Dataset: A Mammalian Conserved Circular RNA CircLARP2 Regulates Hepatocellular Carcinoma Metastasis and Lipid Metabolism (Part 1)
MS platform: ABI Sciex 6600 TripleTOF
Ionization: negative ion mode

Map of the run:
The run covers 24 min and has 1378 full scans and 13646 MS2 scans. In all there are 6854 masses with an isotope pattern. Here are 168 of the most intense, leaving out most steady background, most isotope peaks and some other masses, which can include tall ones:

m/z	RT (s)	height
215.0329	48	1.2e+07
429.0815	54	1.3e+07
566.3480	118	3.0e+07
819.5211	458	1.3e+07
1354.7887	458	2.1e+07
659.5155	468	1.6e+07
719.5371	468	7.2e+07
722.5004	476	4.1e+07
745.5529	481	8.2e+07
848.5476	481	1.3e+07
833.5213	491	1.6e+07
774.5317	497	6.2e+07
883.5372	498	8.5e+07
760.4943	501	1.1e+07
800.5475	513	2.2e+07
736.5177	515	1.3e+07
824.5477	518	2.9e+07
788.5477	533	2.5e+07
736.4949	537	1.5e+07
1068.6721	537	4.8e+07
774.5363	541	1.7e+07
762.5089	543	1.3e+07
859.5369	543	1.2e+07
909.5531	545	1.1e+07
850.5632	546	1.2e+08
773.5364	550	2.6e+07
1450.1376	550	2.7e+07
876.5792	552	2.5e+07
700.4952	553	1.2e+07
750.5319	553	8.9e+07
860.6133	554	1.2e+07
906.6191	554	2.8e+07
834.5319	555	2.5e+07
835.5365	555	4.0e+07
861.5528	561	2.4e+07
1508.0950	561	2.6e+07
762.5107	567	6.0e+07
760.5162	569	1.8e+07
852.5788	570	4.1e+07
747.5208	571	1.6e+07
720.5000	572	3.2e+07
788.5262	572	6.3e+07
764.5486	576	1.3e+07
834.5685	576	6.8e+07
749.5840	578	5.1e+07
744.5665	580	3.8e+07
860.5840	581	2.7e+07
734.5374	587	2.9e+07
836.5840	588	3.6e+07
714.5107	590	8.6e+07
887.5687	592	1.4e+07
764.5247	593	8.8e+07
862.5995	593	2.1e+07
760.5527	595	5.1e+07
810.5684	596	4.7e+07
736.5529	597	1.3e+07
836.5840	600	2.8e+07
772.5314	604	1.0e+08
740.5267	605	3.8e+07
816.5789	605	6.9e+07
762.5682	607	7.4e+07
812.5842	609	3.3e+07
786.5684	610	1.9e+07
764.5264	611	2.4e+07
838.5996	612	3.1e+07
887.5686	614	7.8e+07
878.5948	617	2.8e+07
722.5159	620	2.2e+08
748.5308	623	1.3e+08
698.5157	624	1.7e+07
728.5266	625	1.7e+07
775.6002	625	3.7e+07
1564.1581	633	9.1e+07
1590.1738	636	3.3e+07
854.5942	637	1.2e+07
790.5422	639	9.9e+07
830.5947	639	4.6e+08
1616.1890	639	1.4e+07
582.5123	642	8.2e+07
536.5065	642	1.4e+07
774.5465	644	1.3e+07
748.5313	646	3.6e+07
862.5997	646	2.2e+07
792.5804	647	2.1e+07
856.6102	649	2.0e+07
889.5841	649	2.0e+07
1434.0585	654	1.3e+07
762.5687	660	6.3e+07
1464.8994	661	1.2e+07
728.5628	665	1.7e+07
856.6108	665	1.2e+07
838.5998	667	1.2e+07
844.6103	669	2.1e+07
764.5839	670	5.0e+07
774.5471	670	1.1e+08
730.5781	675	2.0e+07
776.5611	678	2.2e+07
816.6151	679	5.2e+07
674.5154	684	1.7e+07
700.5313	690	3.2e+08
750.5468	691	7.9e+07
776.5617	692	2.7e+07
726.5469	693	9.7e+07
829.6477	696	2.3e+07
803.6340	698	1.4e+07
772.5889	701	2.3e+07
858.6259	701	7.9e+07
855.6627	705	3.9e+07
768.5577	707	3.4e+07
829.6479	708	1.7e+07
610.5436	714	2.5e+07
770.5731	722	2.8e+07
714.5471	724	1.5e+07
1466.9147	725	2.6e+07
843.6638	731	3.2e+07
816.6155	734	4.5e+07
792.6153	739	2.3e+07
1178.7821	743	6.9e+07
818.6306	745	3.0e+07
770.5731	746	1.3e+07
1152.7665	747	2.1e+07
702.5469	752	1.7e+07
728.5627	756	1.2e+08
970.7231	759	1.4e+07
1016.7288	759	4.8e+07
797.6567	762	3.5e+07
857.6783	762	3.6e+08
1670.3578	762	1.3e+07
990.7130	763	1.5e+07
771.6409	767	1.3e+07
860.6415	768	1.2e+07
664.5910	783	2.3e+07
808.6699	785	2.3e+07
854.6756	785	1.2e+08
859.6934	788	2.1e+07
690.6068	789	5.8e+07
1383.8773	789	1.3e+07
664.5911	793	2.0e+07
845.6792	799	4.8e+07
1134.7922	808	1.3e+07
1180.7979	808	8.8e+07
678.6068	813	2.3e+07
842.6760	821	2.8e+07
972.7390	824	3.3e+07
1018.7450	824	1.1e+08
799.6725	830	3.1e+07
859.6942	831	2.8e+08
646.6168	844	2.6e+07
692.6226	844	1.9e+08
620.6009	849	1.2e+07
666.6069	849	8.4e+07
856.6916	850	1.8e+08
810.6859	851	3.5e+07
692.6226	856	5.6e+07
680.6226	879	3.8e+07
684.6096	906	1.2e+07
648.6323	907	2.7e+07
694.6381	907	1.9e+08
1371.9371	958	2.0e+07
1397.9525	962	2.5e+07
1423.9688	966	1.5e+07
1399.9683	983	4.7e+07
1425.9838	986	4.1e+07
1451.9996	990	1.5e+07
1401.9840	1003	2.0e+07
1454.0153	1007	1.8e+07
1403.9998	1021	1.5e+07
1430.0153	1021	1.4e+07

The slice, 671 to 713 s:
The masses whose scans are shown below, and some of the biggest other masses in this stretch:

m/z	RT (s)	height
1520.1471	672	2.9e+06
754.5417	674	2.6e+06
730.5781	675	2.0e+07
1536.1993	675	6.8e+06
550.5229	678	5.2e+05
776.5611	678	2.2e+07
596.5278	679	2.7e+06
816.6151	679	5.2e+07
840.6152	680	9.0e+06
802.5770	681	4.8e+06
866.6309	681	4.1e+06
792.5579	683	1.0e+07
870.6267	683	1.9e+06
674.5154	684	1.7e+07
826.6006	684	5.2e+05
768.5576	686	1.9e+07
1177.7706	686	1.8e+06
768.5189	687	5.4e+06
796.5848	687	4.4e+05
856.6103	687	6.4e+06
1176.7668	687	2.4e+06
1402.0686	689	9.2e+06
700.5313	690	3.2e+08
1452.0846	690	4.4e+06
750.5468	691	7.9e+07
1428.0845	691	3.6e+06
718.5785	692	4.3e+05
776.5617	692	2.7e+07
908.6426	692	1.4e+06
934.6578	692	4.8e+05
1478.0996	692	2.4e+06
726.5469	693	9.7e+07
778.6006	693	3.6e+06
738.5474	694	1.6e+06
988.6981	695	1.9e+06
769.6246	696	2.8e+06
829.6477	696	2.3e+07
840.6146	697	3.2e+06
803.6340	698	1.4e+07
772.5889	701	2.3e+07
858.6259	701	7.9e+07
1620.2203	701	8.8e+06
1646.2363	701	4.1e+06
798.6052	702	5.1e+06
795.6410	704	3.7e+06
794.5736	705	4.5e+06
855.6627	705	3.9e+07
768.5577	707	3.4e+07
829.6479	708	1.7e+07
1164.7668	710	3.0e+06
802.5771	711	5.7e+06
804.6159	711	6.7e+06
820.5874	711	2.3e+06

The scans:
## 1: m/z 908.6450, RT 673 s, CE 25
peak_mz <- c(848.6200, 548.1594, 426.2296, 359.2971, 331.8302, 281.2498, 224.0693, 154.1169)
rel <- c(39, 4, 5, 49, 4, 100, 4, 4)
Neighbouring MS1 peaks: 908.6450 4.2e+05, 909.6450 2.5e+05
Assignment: PC 18:1_24:4, C50H90NO8P, [M+HCOO]-; phosphatidylcholine by its class-specific fragments. Chain lengths come from the fragments; sn-positions and double-bond positions are open.
Annotated peaks:
- 224.0693 = C7H15NO5P-
- 281.2498 = C18H33O2-
- 359.2971 = C24H39O2-
- 426.2296 = C25H32NO5-
- 848.6200 = C49H87NO8P- loss of C2H4O2

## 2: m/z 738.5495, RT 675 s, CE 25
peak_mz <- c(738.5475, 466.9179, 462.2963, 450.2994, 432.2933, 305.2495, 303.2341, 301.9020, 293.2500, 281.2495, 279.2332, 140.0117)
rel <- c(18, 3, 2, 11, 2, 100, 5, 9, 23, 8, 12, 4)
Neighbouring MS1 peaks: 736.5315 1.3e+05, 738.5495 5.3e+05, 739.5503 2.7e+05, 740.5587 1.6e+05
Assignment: Likely formula C42H78NO7P ([M-H]-, ion C42H77NO7P-).
Annotated peaks:
- 279.2332 = C18H31O2-
- 281.2495 = C18H33O2-
- 293.2500 = C19H33O2-
- 303.2341 = C20H31O2-
- 305.2495 = C20H33O2-
- 450.2994 = C22H45NO6P-
- 738.5475 = C42H77NO7P- (precursor)

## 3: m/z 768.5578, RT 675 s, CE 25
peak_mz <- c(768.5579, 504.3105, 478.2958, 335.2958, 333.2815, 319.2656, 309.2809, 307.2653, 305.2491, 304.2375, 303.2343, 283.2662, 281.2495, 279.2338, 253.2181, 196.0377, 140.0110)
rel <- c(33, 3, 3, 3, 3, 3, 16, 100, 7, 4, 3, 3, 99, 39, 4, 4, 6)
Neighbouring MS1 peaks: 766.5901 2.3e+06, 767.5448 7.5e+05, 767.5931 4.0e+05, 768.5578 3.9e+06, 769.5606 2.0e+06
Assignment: Level 3: PE 18:1_20:2 | C43H80NO8P | [M-H]-.
Annotated peaks:
- 253.2181 = C16H29O2-
- 279.2338 = C18H31O2-
- 281.2495 = C18H33O2-
- 305.2491 = C20H33O2-
- 307.2653 = C20H35O2-
- 309.2809 = C20H37O2-
- 768.5579 = C43H79NO8P- (precursor)

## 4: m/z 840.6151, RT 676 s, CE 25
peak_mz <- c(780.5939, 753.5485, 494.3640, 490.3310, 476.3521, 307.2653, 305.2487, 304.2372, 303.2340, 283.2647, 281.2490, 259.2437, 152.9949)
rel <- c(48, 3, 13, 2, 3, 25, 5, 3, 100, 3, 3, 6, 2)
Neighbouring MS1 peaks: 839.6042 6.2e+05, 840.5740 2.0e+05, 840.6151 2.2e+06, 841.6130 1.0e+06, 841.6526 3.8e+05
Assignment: The ion is C47H87NO9P-. Likely class: Glycerophospholipids.
Annotated peaks:
- 259.2437 = C19H31-
- 303.2340 = C20H31O2-
- 305.2487 = C20H33O2-
- 307.2653 = C20H35O2-
- 494.3640 = C25H53NO6P-
- 780.5939 = C45H83NO7P- loss of C2H4O2

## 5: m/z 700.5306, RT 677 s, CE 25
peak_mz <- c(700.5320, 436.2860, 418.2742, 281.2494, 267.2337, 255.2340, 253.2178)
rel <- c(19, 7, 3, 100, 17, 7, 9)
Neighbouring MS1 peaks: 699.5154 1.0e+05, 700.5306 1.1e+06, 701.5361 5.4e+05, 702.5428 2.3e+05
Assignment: Likely formula C39H76NO7P ([M-H]-, ion C39H75NO7P-).
Annotated peaks:
- 253.2178 = C16H29O2-
- 255.2340 = C16H31O2-
- 267.2337 = C17H31O2-
- 281.2494 = C18H33O2-
- 700.5320 = C39H75NO7P- (precursor)

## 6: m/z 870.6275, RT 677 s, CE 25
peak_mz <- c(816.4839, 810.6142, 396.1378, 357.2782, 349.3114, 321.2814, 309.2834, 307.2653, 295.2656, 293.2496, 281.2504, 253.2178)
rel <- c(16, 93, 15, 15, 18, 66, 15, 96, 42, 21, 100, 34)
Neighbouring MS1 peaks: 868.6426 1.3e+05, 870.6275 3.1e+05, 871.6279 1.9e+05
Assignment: Likely formula C47H88NO8P ([M+HCOO]-, ion C48H89NO10P-).
Annotated peaks:
- 253.2178 = C16H29O2-
- 281.2504 = C18H33O2-
- 293.2496 = C19H33O2-
- 295.2656 = C19H35O2-
- 307.2653 = C20H35O2-
- 321.2814 = C21H37O2-
- 349.3114 = C23H41O2-
- 396.1378 = C22H23NO4P-

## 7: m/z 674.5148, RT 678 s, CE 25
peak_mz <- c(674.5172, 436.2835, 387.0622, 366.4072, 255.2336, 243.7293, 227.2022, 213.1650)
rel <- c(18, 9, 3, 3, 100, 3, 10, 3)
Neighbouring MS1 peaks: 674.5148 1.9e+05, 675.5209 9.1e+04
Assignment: The ion is C37H73NO7P-. Likely class: Glycerophospholipids.
Annotated peaks:
- 227.2022 = C14H27O2-
- 255.2336 = C16H31O2-
- 436.2835 = C21H43NO6P-
- 674.5172 = C37H73NO7P- (precursor)

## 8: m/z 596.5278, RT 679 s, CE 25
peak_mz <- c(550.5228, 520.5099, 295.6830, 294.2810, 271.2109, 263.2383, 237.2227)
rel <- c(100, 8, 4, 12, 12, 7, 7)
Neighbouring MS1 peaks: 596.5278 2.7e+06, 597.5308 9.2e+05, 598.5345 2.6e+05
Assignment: The ion is C36H70NO5-.
Annotated peaks:
- 237.2227 = C16H29O-
- 263.2383 = C18H31O-
- 294.2810 = C19H36NO-
- 550.5228 = C35H68NO3- loss of CH2O2

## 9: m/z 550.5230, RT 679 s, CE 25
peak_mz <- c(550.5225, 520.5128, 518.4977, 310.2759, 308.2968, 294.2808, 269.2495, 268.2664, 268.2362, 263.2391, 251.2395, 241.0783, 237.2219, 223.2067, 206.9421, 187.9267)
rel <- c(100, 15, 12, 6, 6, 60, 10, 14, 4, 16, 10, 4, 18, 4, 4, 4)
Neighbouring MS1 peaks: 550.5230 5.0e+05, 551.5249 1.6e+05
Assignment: Appears at about the same time as scan 8, which has this ion among its fragments, so it may be a piece broken off in the ion source. Without that clue: [M-H]- of C35H69NO3. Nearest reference: Cer 35:1;O2; the fit is partial. Only the total of carbons and double bonds is known.
Annotated peaks:
- 251.2395 = C17H31O-
- 263.2391 = C18H31O-
- 268.2664 = C17H34NO-
- 269.2495 = C17H33O2-
- 294.2808 = C19H36NO-
- 310.2759 = C19H36NO2-
- 520.5128 = C34H66NO2- loss of CH2O
- 550.5225 = C35H68NO3- (precursor)

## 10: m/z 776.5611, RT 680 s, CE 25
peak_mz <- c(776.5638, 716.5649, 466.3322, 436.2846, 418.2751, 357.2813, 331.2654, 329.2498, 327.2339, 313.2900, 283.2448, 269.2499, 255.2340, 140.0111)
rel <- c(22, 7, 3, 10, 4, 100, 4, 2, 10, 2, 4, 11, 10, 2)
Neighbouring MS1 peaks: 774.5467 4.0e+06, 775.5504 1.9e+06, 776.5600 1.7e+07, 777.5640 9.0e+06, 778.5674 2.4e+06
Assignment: Likely formula C45H80NO7P ([M-H]-, ion C45H79NO7P-).
Annotated peaks:
- 255.2340 = C16H31O2-
- 269.2499 = C17H33O2-
- 283.2448 = C21H31-
- 327.2339 = C22H31O2-
- 357.2813 = C24H37O2-
- 418.2751 = C21H41NO5P-
- 436.2846 = C21H43NO6P-
- 776.5638 = C45H79NO7P- (precursor)

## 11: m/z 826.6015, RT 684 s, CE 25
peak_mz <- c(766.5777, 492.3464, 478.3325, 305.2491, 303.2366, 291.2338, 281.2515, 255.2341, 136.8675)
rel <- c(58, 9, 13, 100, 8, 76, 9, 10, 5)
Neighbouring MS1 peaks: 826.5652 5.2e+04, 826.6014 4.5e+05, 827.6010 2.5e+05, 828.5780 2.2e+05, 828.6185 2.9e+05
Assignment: The ion is C46H85NO9P-.
Annotated peaks:
- 255.2341 = C16H31O2-
- 291.2338 = C19H31O2-
- 305.2491 = C20H33O2-
- 478.3325 = C24H49NO6P-
- 492.3464 = C25H51NO6P-
- 766.5777 = C44H81NO7P- loss of C2H4O2

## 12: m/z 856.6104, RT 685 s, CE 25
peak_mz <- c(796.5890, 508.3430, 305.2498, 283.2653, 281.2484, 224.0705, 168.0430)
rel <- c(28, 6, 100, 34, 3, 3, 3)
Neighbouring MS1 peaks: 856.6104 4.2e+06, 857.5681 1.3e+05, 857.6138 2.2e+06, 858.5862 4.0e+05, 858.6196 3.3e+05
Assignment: Lipid: PC 18:0_20:3 (C46H86NO8P, [M+HCOO]-).
Annotated peaks:
- 283.2653 = C18H35O2-
- 305.2498 = C20H33O2-
- 508.3430 = C25H51NO7P-
- 796.5890 = C45H83NO8P- loss of C2H4O2

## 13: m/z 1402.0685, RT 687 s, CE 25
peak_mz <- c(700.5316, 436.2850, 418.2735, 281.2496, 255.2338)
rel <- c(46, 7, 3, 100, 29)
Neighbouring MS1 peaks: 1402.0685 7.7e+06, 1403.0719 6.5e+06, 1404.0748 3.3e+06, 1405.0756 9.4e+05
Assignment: Elutes with scan 5, and together they fit one molecule, C39H76NO7P, as [M-H]- there and [2M-H]- here. The ion is then C78H151N2O14P2-.
Annotated peaks:
- 255.2338 = C16H31O2-
- 281.2496 = C18H33O2-
- 436.2850 = C21H43NO6P-

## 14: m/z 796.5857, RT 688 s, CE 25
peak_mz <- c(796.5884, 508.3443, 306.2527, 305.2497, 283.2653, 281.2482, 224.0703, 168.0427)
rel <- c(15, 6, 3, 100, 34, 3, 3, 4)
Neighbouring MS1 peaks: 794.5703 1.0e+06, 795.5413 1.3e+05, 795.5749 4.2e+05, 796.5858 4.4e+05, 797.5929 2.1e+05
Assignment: Likely formula C45H84NO8P ([M-H]-, ion C45H83NO8P-).
Structure candidates for C45H84NO8P [M-H]-, most likely first:
- CCCCCCCCC=CCC=CCC=CCCCC(=O)OC(COC(=O)CCCCCCCCCCCCCCCCC)COP(=O)(O)OCCN(C)C, p=0.22
- CCCCCCCCC=CCC=CCC=CCCCC(=O)OCC(COP(=O)(O)OCCN(C)C)OC(=O)CCCCCCCCCCCCCCCCC, p=0.06
- none of these, p=0.72
Annotated peaks:
- 283.2653 = C18H35O2-
- 305.2497 = C20H33O2-
- 796.5884 = C45H83NO8P- (precursor)

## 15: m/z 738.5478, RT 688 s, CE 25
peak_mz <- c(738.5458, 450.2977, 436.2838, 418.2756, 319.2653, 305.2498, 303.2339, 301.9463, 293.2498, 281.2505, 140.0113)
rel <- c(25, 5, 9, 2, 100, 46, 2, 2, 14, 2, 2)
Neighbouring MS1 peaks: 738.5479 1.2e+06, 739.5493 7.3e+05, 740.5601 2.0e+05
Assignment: Likely formula C42H78NO7P ([M-H]-, ion C42H77NO7P-).
Annotated peaks:
- 293.2498 = C19H33O2-
- 305.2498 = C20H33O2-
- 319.2653 = C21H35O2-
- 436.2838 = C21H43NO6P-
- 738.5458 = C42H77NO7P- (precursor)

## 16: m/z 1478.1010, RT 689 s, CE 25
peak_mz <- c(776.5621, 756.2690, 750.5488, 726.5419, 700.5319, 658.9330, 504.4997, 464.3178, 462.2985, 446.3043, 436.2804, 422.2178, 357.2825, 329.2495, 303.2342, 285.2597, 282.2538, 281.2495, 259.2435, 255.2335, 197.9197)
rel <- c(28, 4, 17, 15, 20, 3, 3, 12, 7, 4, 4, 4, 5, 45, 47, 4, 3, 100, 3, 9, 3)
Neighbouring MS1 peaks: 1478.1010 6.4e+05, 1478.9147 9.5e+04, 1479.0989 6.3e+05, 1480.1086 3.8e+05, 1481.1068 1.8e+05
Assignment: Ion formula probably C84H155N2O14P2-.
Annotated peaks:
- 255.2335 = C16H31O2-
- 281.2495 = C18H33O2-
- 285.2597 = C21H33-
- 303.2342 = C20H31O2-
- 464.3178 = C30H42NO3-

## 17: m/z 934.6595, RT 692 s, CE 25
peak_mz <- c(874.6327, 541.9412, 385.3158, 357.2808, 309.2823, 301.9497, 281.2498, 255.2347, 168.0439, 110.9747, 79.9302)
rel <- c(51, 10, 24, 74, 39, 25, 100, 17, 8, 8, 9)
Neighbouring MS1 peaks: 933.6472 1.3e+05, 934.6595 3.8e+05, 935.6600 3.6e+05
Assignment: The fragments point to phosphatidylcholine: PC 20:1_24:5, C52H92NO8P, [M+HCOO]-. Chain lengths come from the fragments; sn-positions and double-bond positions are open.
Annotated peaks:
- 168.0439 = C4H11NO4P-
- 255.2347 = C16H31O2-
- 281.2498 = C18H33O2-
- 357.2808 = C24H37O2-

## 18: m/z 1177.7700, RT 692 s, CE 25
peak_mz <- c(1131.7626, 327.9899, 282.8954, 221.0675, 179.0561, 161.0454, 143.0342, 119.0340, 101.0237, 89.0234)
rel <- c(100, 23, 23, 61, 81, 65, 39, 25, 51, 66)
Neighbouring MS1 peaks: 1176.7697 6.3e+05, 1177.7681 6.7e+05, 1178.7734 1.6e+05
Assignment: Ion formula probably C61H110NO20-. What was isolated is the M+1 isotope of that ion.

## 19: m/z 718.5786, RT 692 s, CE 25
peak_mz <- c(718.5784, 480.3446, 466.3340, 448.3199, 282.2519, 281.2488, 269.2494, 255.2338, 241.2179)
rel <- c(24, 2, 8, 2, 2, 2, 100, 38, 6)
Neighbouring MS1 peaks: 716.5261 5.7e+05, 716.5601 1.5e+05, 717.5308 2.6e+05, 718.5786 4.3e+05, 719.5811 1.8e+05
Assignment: Likely formula C40H82NO7P ([M-H]-, ion C40H81NO7P-).
Annotated peaks:
- 241.2179 = C15H29O2-
- 255.2338 = C16H31O2-
- 269.2494 = C17H33O2-
- 718.5784 = C40H81NO7P- (precursor)

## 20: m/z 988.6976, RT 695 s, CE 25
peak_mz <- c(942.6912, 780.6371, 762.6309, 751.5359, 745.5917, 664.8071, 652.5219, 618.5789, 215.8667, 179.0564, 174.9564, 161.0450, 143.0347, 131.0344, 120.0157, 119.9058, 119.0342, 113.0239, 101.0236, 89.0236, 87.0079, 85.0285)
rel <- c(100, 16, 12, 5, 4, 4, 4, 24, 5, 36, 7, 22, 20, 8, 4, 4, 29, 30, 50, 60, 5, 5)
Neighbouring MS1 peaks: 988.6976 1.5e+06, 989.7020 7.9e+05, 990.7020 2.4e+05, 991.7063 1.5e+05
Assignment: The ion is C53H98NO15-. Likely class: Sphingolipids.
Annotated peaks:
- 113.0239 = C5H5O3-
- 143.0347 = C6H7O4-
- 179.0564 = C6H11O6-
- 780.6371 = C46H86NO8-
- 942.6912 = C52H96NO13- loss of CH2O2

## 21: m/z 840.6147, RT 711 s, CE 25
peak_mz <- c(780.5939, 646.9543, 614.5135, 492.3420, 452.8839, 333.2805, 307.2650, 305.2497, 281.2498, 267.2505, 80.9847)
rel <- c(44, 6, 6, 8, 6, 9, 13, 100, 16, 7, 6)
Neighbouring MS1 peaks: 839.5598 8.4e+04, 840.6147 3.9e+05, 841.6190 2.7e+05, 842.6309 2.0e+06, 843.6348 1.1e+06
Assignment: A weak lead: PC O-38:4, C46H86NO7P, [M+HCOO]-.
Annotated peaks:
- 281.2498 = C18H33O2-
- 305.2497 = C20H33O2-
- 307.2650 = C20H35O2-
- 333.2805 = C22H37O2-
- 780.5939 = C45H83NO7P- loss of C2H4O2

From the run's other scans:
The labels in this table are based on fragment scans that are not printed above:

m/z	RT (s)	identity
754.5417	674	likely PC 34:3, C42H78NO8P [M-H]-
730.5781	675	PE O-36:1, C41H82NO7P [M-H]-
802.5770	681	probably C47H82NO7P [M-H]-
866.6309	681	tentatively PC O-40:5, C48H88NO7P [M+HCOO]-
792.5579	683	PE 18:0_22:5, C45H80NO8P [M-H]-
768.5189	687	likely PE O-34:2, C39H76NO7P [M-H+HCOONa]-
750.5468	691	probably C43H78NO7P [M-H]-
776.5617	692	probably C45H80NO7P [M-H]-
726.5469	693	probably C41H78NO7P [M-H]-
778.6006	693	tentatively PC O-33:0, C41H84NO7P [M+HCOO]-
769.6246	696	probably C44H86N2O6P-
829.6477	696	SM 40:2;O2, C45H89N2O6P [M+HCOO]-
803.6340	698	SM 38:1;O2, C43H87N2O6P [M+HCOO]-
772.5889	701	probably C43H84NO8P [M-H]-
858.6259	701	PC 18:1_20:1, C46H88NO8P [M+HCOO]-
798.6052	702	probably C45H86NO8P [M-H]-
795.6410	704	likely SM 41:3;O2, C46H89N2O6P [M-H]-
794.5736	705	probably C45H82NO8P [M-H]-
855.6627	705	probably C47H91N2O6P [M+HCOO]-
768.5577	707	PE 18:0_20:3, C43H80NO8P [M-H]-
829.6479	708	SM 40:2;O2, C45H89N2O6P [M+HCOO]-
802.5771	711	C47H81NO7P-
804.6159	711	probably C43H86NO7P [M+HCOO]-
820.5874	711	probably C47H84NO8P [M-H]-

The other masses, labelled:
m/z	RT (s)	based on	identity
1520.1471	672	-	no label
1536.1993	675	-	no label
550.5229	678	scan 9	tentatively Cer 35:1;O2 or an isomer, C35H69NO3 [M-H]-
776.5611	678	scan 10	probably C45H80NO7P [M-H]-
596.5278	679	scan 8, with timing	probably [M+HCOO]- of the molecule that gives 550.5229 (tentatively Cer 35:1;O2 or an isomer)
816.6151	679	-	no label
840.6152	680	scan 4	C47H87NO9P-
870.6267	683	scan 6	probably C47H88NO8P [M+HCOO]-
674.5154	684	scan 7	C37H73NO7P-
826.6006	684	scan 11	C46H85NO9P-
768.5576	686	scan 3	PE 18:1_20:2, C43H80NO8P [M-H]-
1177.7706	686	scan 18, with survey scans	probably an isotope peak of 1176.7668
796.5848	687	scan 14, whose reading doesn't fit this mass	no label
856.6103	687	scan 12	PC 18:0_20:3, C46H86NO8P [M+HCOO]-
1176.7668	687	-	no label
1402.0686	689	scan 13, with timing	probably [2M-H]- of the molecule that gives 768.5189 (likely PE O-34:2)
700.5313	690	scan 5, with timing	probably [M-H]- of the molecule that gives 768.5189 (likely PE O-34:2)
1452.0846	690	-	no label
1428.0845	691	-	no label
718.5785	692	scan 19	probably C40H82NO7P [M-H]-
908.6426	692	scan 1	PC 18:1_24:4, C50H90NO8P [M+HCOO]-
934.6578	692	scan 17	PC 20:1_24:5, C52H92NO8P [M+HCOO]-
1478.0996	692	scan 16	tentatively C84H155N2O14P2-
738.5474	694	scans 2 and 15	probably C42H78NO7P [M-H]-
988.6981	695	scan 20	C53H98NO15-
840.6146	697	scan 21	tentatively PC O-38:4, C46H86NO7P [M+HCOO]-
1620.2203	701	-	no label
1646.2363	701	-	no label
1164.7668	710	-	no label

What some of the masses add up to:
- At 678 s, 2 masses probably come from one molecule, tentatively Cer 35:1;O2 or an isomer (C35H69NO3): 550.5229 [M-H]- and 596.5278 [M+HCOO]-.
- At 687 s, 3 masses probably come from one molecule, likely PE O-34:2 (C39H76NO7P): 768.5189 [M-H+HCOONa]-, 700.5313 [M-H]- and 1402.0686 [2M-H]-.